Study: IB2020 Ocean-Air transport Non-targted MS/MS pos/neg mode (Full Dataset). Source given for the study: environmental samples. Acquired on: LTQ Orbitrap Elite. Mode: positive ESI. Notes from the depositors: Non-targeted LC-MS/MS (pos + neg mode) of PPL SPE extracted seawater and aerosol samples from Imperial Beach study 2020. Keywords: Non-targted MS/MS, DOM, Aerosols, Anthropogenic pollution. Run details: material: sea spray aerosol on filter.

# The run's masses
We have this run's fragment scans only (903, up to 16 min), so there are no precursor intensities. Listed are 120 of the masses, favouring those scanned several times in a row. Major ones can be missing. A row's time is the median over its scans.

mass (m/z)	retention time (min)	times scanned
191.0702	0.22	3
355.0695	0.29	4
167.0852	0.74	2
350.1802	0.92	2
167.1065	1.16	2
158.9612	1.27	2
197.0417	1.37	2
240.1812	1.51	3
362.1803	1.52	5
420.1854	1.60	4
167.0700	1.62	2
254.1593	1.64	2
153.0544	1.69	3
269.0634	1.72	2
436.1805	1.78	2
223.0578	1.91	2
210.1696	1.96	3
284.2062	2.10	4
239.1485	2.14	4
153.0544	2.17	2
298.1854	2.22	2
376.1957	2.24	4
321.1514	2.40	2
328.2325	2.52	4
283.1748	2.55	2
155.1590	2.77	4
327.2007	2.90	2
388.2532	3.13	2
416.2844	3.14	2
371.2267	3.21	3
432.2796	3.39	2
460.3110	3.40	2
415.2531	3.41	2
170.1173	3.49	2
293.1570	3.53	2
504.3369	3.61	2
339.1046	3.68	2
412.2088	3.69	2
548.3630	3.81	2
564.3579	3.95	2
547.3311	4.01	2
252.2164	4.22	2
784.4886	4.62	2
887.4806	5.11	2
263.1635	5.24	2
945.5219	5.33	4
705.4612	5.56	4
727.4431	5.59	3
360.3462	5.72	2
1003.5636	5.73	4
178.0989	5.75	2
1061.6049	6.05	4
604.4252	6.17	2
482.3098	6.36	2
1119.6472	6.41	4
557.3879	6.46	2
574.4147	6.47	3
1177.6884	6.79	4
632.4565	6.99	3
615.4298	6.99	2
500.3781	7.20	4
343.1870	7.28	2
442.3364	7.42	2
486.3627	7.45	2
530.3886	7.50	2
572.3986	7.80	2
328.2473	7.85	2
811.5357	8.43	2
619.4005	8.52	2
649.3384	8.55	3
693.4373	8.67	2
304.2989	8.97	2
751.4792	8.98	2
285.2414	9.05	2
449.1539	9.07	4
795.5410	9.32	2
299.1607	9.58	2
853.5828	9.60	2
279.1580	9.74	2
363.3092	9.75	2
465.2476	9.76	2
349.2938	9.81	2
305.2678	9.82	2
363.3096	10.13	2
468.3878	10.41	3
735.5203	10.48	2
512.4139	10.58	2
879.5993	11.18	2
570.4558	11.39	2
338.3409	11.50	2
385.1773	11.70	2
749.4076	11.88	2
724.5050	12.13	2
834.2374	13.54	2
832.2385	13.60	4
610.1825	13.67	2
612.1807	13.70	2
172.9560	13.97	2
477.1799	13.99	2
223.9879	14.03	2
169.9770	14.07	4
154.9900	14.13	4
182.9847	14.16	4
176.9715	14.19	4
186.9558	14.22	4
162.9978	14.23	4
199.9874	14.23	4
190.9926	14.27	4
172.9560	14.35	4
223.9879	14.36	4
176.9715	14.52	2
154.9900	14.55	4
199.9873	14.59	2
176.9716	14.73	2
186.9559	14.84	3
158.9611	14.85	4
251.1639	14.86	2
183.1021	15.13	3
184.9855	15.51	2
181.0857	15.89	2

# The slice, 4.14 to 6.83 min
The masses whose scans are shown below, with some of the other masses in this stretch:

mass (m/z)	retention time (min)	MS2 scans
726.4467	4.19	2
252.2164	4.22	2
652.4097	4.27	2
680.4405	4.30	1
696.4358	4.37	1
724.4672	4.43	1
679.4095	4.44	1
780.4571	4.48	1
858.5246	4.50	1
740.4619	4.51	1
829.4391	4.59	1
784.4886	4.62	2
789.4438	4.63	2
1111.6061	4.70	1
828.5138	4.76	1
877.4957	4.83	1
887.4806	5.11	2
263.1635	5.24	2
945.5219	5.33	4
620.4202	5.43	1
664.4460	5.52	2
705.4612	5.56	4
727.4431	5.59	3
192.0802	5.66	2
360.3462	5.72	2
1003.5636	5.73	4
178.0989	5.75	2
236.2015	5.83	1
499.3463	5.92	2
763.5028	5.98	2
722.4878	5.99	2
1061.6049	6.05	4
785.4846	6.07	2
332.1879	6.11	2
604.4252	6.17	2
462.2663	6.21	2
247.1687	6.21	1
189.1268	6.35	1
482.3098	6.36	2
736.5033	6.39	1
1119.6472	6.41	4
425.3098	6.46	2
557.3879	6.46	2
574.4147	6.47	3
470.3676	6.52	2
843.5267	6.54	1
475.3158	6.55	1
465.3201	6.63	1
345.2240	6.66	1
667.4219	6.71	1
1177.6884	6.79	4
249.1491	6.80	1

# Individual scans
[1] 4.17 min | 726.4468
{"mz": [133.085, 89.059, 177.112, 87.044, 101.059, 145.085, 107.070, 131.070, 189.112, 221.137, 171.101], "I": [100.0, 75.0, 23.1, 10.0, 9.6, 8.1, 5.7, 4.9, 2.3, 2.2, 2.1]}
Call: Likely formula C31H64O17 ([M+NH4]+, ion C31H68NO17+).
Peak formulas, by exact mass: 177.112 C8H17O4+ | 145.085 C7H13O3+ | 133.085 C6H13O3+ | 131.070 C6H11O3+ | 107.070 C4H11O3+ | 101.059 C5H9O2+ | 89.059 C4H9O2+ | 87.044 C4H7O2+
Structure candidates for C31H64O17 [M+NH4]+, most likely first: OCCOCCOCCOCCOCCOCCOCCOCC(O)COCCOCCOCCOCCOCCOCCOCCO (in silico) 7% | OCCOCCOCCOCCOCCOCCOCCOCCOCC(O)COCCOCCOCCOCCOCCOCCO (in silico) 3% | other 90%

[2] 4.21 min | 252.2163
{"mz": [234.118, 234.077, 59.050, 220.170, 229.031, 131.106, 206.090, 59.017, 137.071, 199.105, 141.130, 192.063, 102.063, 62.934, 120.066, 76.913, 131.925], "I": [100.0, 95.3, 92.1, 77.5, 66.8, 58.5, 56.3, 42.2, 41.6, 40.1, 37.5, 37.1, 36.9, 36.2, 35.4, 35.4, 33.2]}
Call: Tentative composition C12H30NO4+. This scan alone may not settle the call.

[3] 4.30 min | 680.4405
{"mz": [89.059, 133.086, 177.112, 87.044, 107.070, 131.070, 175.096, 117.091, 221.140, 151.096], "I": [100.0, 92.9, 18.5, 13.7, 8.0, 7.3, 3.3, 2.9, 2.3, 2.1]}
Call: Likely formula C30H62O15 ([M+NH4]+, ion C30H66NO15+).
Peak formulas, by exact mass: 177.112 C8H17O4+ | 133.086 C6H13O3+ | 131.070 C6H11O3+ | 107.070 C4H11O3+ | 89.059 C4H9O2+ | 87.044 C4H7O2+
Structure candidates for C30H62O15 [M+NH4]+, most likely first: CCOCCOCCOCCOCCOCCOCCOCCOCCOCCOCCOCCOCCOCCOCCO 43% | OCCOCCOCCOCCOCCOCCOCCCCOCCOCCOCCOCCOCCOCCOCCO 17% | other 40%

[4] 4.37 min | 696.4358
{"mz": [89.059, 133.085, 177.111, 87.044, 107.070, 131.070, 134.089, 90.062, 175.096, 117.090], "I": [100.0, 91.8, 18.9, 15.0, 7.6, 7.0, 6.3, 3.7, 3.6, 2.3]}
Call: Likely HO-PEG15-OH, OCCOCCOCCOCCOCCOCCOCCOCCOCCOCCOCCOCCOCCOCCOCCO (C30H62O16, [M+NH4]+).
Peak formulas, by exact mass: 177.111 C8H17O4+ from *CCOCCOCCOCCO | 133.085 C6H13O3+ from *CCOCCOCCO | 131.070 C6H11O3+ | 107.070 C4H11O3+ from *OCCOCCO | 89.059 C4H9O2+ from *CCOCCO | 87.044 C4H7O2+
Structure candidates for C30H62O16 [M+NH4]+, most likely first: HO-PEG15-OH, OCCOCCOCCOCCOCCOCCOCCOCCOCCOCCOCCOCCOCCOCCOCCO 89% | other 11%

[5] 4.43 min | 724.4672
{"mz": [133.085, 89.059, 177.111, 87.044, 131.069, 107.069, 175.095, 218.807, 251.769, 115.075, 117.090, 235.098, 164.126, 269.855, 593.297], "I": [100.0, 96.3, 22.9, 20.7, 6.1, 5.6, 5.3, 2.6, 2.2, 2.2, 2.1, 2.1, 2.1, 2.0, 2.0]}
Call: Tentative composition C32H70NO16+.
Peak formulas, by exact mass: 177.111 C8H17O4+ | 175.095 C8H15O4+ | 133.085 C6H13O3+ | 131.069 C6H11O3+ | 107.069 C4H11O3+ | 89.059 C4H9O2+ | 87.044 C4H7O2+
Structure candidates for C32H66O16 [M+NH4]+, most likely first: OCCOCCOCCOCCOCCOCCOCCOCCCCOCCOCCOCCOCCOCCOCCOCCO (in silico) 11% | CCOCCOCCOCCOCCOCCOCCOCCOCCOCCOCCOCCOCCOCCOCCOCCO 4% | other 85%

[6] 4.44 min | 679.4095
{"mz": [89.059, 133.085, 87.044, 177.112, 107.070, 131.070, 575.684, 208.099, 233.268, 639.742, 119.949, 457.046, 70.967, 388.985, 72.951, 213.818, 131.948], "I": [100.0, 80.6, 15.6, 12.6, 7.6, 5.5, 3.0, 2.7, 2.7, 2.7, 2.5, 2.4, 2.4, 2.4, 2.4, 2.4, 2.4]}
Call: Comes out with scan 4, and the two masses fit one molecule, C30H62O16, as [M+NH4]+ there and [M+H]+ here. Likely HO-PEG15-OH, OCCOCCOCCOCCOCCOCCOCCOCCOCCOCCOCCOCCOCCOCCOCCO (C30H62O16, [M+H]+). Class: Organooxygen compounds.
Peak formulas, by exact mass: 177.112 C8H17O4+ from *CCOCCOCCOCCO | 133.085 C6H13O3+ from *CCOCCOCCO | 131.070 C6H11O3+ | 107.070 C4H11O3+ from *OCCOCCO | 89.059 C4H9O2+ from *CCOCCO | 87.044 C4H7O2+
Structure candidates for C30H62O16 [M+H]+, most likely first: HO-PEG15-OH, OCCOCCOCCOCCOCCOCCOCCOCCOCCOCCOCCOCCOCCOCCOCCO 85% | other 15%

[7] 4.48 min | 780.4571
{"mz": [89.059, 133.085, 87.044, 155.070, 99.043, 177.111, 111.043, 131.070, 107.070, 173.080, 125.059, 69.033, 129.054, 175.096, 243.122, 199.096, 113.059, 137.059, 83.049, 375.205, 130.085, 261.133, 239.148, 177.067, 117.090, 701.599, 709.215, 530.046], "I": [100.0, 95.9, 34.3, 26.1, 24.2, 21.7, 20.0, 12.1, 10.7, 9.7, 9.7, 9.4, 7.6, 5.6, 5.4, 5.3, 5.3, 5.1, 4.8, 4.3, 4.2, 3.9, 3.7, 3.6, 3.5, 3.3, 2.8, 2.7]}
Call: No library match. No confident formula. By mass alone: 173.080 C8H13O4+, 155.070 C8H11O3+, 133.085 C6H13O3+, 131.070 C6H11O3+, 129.054 C6H9O3+, 125.059 C7H9O2+, 113.059 C6H9O2+, 111.043 C6H7O2+, 107.070 C4H11O3+, 99.043 C5H7O2+, 89.059 C4H9O2+, 87.044 C4H7O2+, 69.033 C4H5O+. Commonly read as 133.085 (polyethylene glycol unit), 89.059 (polyethylene glycol unit), though other structures fit.

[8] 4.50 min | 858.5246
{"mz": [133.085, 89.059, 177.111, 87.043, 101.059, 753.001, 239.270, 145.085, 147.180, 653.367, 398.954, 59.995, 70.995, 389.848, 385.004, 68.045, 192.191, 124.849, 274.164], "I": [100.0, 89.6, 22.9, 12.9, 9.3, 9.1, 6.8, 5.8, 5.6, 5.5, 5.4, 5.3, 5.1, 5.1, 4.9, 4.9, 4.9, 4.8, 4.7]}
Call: Tentative composition C37H80NO20+.
Peak formulas, by exact mass: 274.164 C13H24NO5+ | 177.111 C8H17O4+ | 145.085 C7H13O3+ | 133.085 C6H13O3+ | 101.059 C5H9O2+ | 89.059 C4H9O2+ | 87.043 C4H7O2+

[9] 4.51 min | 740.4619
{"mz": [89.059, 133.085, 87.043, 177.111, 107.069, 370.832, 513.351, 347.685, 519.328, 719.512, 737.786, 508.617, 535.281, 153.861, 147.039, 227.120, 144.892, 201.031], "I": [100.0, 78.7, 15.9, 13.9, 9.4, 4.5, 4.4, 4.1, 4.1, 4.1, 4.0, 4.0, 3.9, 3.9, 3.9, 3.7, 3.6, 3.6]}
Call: Likely HO-PEG16-OH, OCCOCCOCCOCCOCCOCCOCCOCCOCCOCCOCCOCCOCCOCCOCCOCCO (C32H66O17, [M+NH4]+). Class: Organooxygen compounds.
Peak formulas, by exact mass: 177.111 C8H17O4+ from *CCOCCOCCOCCO | 133.085 C6H13O3+ from *CCOCCOCCO | 107.069 C4H11O3+ from *OCCOCCO | 89.059 C4H9O2+ from *CCOCCO | 87.043 C4H7O2+
Structure candidates for C32H66O17 [M+NH4]+, most likely first: HO-PEG16-OH, OCCOCCOCCOCCOCCOCCOCCOCCOCCOCCOCCOCCOCCOCCOCCOCCO 82% | other 18%

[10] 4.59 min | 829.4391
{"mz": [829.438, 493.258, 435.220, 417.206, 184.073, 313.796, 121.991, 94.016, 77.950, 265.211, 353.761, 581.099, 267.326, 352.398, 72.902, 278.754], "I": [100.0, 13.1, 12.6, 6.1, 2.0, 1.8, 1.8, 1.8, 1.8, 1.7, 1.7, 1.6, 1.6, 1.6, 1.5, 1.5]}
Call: Tentatively Cellulose hydroxyethylate, CC(O)COCC1OC(OC2C(COCC(C)O)OC(OCC(C)O)C(OCC(C)O)C2OCC(C)O)C(OCC(C)O)C(OCC(C)O)C1OCC(C)O or a related isomer (C36H70O19, [M+Na]+).
Peak formulas, by exact mass: 829.438 C36H70NaO19+ precursor | 493.258 C21H42NaO11+ | 417.206 C18H34NaO9+

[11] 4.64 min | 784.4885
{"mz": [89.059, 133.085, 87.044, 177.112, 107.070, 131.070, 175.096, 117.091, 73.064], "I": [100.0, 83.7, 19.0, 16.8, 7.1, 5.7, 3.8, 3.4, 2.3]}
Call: Likely HO-PEG17-OH, OCCOCCOCCOCCOCCOCCOCCOCCOCCOCCOCCOCCOCCOCCOCCOCCOCCO (C34H70O18, [M+NH4]+). Class: Organooxygen compounds.
Peak formulas, by exact mass: 177.112 C8H17O4+ from *CCOCCOCCOCCO | 133.085 C6H13O3+ from *CCOCCOCCO | 131.070 C6H11O3+ | 107.070 C4H11O3+ from *OCCOCCO | 89.059 C4H9O2+ from *CCOCCO | 87.044 C4H7O2+
Structure candidates for C34H70O18 [M+NH4]+, most likely first: HO-PEG17-OH, OCCOCCOCCOCCOCCOCCOCCOCCOCCOCCOCCOCCOCCOCCOCCOCCOCCO 87% | other 13%

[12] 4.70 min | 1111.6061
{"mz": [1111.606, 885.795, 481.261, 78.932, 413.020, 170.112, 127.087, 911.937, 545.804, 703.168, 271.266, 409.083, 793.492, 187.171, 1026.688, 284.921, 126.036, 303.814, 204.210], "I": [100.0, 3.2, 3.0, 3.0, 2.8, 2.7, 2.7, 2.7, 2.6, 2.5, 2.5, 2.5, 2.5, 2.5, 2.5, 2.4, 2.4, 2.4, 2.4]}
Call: Tentative composition C48H96NaO26+. Another ion of the same compound would help confirm this.

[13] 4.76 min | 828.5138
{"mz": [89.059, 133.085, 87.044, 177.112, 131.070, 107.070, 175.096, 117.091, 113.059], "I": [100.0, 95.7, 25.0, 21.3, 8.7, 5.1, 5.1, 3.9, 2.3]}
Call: Likely OCCOCCOCCOCCOCCOCCOCCOCCOCCOCCOCCOCCOCCOCCOCCOCCOCCOCCO (C36H74O19, [M+NH4]+). Class: Organooxygen compounds.
Peak formulas, by exact mass: 177.112 C8H17O4+ from *CCOCCOCCOCCO | 175.096 C8H15O4+ | 133.085 C6H13O3+ from *CCOCCOCCO | 131.070 C6H11O3+ | 107.070 C4H11O3+ from *OCCOCCO | 89.059 C4H9O2+ from *CCOCCO | 87.044 C4H7O2+
Structure candidates for C36H74O19 [M+NH4]+, most likely first: OCCOCCOCCOCCOCCOCCOCCOCCOCCOCCOCCOCCOCCOCCOCCOCCOCCOCCO 70% | other 30%

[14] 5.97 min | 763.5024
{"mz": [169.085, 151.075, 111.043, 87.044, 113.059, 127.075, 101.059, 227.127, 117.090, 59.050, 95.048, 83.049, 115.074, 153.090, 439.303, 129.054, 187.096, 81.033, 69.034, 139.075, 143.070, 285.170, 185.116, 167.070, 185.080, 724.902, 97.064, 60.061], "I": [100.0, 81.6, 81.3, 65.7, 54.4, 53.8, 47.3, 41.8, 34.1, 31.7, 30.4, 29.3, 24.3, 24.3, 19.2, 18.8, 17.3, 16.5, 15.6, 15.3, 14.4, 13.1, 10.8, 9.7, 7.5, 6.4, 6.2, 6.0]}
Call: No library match. No confident formula. By mass alone: 143.070 C7H11O3+, 129.054 C6H9O3+, 127.075 C7H11O2+, 117.090 C6H13O2+, 113.059 C6H9O2+, 111.043 C6H7O2+, 101.059 C5H9O2+, 97.064 C6H9O+, 95.048 C6H7O+, 87.044 C4H7O2+, 83.049 C5H7O+, 81.033 C5H5O+, 69.034 C4H5O+.

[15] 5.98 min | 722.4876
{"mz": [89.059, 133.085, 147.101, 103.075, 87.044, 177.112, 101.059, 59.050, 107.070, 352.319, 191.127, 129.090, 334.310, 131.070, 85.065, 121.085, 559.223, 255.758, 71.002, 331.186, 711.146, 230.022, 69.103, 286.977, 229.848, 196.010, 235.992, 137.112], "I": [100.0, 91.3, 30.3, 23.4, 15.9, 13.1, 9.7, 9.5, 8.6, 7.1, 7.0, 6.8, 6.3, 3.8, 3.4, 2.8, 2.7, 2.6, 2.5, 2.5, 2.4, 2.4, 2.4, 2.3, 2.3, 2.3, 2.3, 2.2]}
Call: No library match. No confident formula. By mass alone: 147.101 C7H15O3+, 133.085 C6H13O3+, 107.070 C4H11O3+, 103.075 C5H11O2+, 101.059 C5H9O2+, 89.059 C4H9O2+, 87.044 C4H7O2+. Commonly read as 133.085 (polyethylene glycol unit), 89.059 (polyethylene glycol unit), though other structures fit.

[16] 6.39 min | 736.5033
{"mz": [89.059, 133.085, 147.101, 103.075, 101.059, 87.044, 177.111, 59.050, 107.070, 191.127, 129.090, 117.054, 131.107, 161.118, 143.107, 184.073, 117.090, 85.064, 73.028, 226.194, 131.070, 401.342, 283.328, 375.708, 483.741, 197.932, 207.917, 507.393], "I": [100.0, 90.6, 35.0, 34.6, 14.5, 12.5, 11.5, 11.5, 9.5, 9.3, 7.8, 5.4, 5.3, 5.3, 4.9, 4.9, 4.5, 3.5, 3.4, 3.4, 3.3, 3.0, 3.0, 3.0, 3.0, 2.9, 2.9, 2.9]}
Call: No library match. No confident formula. By mass alone: 147.101 C7H15O3+, 133.085 C6H13O3+, 131.107 C7H15O2+, 129.090 C7H13O2+, 117.054 C5H9O3+, 107.070 C4H11O3+, 103.075 C5H11O2+, 101.059 C5H9O2+, 89.059 C4H9O2+, 87.044 C4H7O2+, 59.050 C3H7O+. Commonly read as 133.085 (polyethylene glycol unit), 89.059 (polyethylene glycol unit), though other structures fit.

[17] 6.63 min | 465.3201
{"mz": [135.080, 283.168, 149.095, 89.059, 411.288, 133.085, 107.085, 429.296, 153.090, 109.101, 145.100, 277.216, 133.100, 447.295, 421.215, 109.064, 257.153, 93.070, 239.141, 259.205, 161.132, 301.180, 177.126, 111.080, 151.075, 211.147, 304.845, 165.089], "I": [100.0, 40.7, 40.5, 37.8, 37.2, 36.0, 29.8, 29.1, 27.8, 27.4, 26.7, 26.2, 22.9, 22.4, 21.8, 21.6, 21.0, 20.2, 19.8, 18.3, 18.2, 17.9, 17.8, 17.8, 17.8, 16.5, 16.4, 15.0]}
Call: Tentatively Ecdysone, CC(C(O)CCC(C)(C)O)C1CCC2(O)C3=CC(=O)C4CC(O)C(O)CC4(C)C3CCC12C (C27H44O6, [M+H]+). Class: Steroids and steroid derivatives.
Peak formulas, by exact mass: 411.288 C27H39O3+ | 277.216 C18H29O2+ | 259.205 C18H27O+ | 239.141 C17H19O+ | 211.147 C16H19+ | 177.126 C12H17O+ | 161.132 C12H17+ | 153.090 C9H13O2+ | 151.075 C9H11O2+ | 149.095 C10H13O+ | 145.100 C11H13+ | 135.080 C9H11O+ | 133.100 C10H13+ | 111.080 C7H11O+ | 109.101 C8H13+ | 109.064 C7H9O+ | 107.085 C8H11+ | 93.070 C7H9+
Structure candidates for C27H44O6 [M+H]+, most likely first: Ecdysone, CC(C(O)CCC(C)(C)O)C1CCC2(O)C3=CC(=O)C4CC(O)C(O)CC4(C)C3CCC12C 58% | CC(C(O)CCC(C)(C)O)C1CCC2(O)C3=CC(=O)C4(O)CC(O)CCC4(C)C3CCC12C 5% | other 37%

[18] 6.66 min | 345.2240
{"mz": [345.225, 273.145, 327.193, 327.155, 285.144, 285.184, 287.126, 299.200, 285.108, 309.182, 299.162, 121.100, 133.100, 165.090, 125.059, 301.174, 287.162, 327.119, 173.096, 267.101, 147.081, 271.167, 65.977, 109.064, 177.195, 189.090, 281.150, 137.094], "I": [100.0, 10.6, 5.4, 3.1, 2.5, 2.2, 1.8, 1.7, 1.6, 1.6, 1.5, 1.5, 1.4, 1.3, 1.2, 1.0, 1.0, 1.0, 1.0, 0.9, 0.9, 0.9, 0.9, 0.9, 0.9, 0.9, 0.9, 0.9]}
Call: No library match. No confident formula. By mass alone: 133.100 C10H13+, 121.100 C9H13+.

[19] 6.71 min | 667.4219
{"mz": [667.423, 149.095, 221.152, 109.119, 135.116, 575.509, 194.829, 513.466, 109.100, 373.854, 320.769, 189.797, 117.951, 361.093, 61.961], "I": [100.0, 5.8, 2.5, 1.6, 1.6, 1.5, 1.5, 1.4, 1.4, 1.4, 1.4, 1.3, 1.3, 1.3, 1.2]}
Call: Tentative composition C31H64NaO13+. Another ion of the same compound would help confirm this.

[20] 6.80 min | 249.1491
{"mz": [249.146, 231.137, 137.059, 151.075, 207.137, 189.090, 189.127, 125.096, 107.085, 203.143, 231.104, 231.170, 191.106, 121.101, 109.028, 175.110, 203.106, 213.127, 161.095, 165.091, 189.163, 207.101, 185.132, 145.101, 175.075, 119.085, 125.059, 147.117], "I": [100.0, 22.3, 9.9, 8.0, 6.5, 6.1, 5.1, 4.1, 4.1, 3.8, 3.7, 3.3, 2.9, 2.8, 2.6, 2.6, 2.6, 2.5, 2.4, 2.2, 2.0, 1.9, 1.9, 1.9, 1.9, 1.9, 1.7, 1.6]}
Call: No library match. No confident formula. Neutral losses: H2O to 231.137, 2 H2O to 213.127, CH2O2 to 203.143, C2H6O to 203.106. By mass alone: 165.091 C10H13O2+, 151.075 C9H11O2+, 147.117 C11H15+, 145.101 C11H13+, 125.096 C8H13O+, 125.059 C7H9O2+, 121.101 C9H13+, 119.085 C9H11+, 109.028 C6H5O2+, 107.085 C8H11+.

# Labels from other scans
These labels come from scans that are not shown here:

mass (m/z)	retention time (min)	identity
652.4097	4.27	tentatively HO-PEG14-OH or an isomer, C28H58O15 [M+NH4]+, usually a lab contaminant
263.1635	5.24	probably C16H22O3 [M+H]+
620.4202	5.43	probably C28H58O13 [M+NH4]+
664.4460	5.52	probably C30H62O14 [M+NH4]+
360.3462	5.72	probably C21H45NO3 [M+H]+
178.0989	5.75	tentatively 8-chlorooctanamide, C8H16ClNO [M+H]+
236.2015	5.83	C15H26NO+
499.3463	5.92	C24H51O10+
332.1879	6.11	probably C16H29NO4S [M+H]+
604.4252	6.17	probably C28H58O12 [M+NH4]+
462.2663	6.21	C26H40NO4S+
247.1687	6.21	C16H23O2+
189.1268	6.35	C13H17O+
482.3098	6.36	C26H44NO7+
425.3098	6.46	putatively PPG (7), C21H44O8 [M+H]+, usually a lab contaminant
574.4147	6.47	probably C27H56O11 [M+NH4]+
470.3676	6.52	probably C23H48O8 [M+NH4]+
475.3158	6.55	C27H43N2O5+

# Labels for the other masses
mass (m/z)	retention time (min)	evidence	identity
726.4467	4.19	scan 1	probably C31H64O17 [M+NH4]+
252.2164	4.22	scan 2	tentatively C12H30NO4+
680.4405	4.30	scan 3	probably C30H62O15 [M+NH4]+, in a PEG-type series, so probably a contaminant
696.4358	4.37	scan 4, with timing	probably [M+NH4]+ of the molecule that gives 679.4095 (likely HO-PEG15-OH), usually a lab contaminant
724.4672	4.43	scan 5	tentatively C32H70NO16+, in a PEG-type series, so probably a contaminant
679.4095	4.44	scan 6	likely HO-PEG15-OH, C30H62O16 [M+H]+, usually a lab contaminant
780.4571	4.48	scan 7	unassigned
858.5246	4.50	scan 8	tentatively C37H80NO20+
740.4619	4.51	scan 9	likely HO-PEG16-OH, C32H66O17 [M+NH4]+, usually a lab contaminant
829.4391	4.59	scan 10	tentatively Cellulose hydroxyethylate or an isomer, C36H70O19 [M+Na]+, usually a lab contaminant
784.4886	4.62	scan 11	likely HO-PEG17-OH, C34H70O18 [M+NH4]+, usually a lab contaminant
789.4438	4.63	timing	probably [M+Na]+ of the molecule that gives 784.4886 (likely HO-PEG17-OH), usually a lab contaminant
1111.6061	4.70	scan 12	tentatively C48H96NaO26+
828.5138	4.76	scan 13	likely OCCOCCOCCOCCOCCOCCOCCOCCOCCOCCOCCOCCOCCOCCOCCOCCOCCOCCO, C36H74O19 [M+NH4]+, usually a lab contaminant
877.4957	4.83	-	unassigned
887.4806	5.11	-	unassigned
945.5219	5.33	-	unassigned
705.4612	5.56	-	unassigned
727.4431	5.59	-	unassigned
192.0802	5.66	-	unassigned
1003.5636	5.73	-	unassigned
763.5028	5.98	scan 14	unassigned
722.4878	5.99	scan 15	unassigned
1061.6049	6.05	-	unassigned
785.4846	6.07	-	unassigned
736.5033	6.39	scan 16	unassigned
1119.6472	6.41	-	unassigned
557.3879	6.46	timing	probably [M+H]+ of the molecule that gives 574.4147 (C27H56O11)
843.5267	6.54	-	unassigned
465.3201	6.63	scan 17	tentatively Ecdysone, C27H44O6 [M+H]+
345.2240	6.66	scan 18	unassigned
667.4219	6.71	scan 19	tentatively C31H64NaO13+
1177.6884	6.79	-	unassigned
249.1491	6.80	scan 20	unassigned

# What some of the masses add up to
- At 4.44 min, 2 masses probably come from one molecule, likely HO-PEG15-OH (C30H62O16), usually a lab contaminant: 679.4095 [M+H]+ and 696.4358 [M+NH4]+.
- At 4.62 min, 2 masses probably come from one molecule, likely HO-PEG17-OH (C34H70O18), usually a lab contaminant: 784.4886 [M+NH4]+ and 789.4438 [M+Na]+.
- At 6.47 min, 2 masses probably come from one molecule, C27H56O11: 574.4147 [M+NH4]+ and 557.3879 [M+H]+.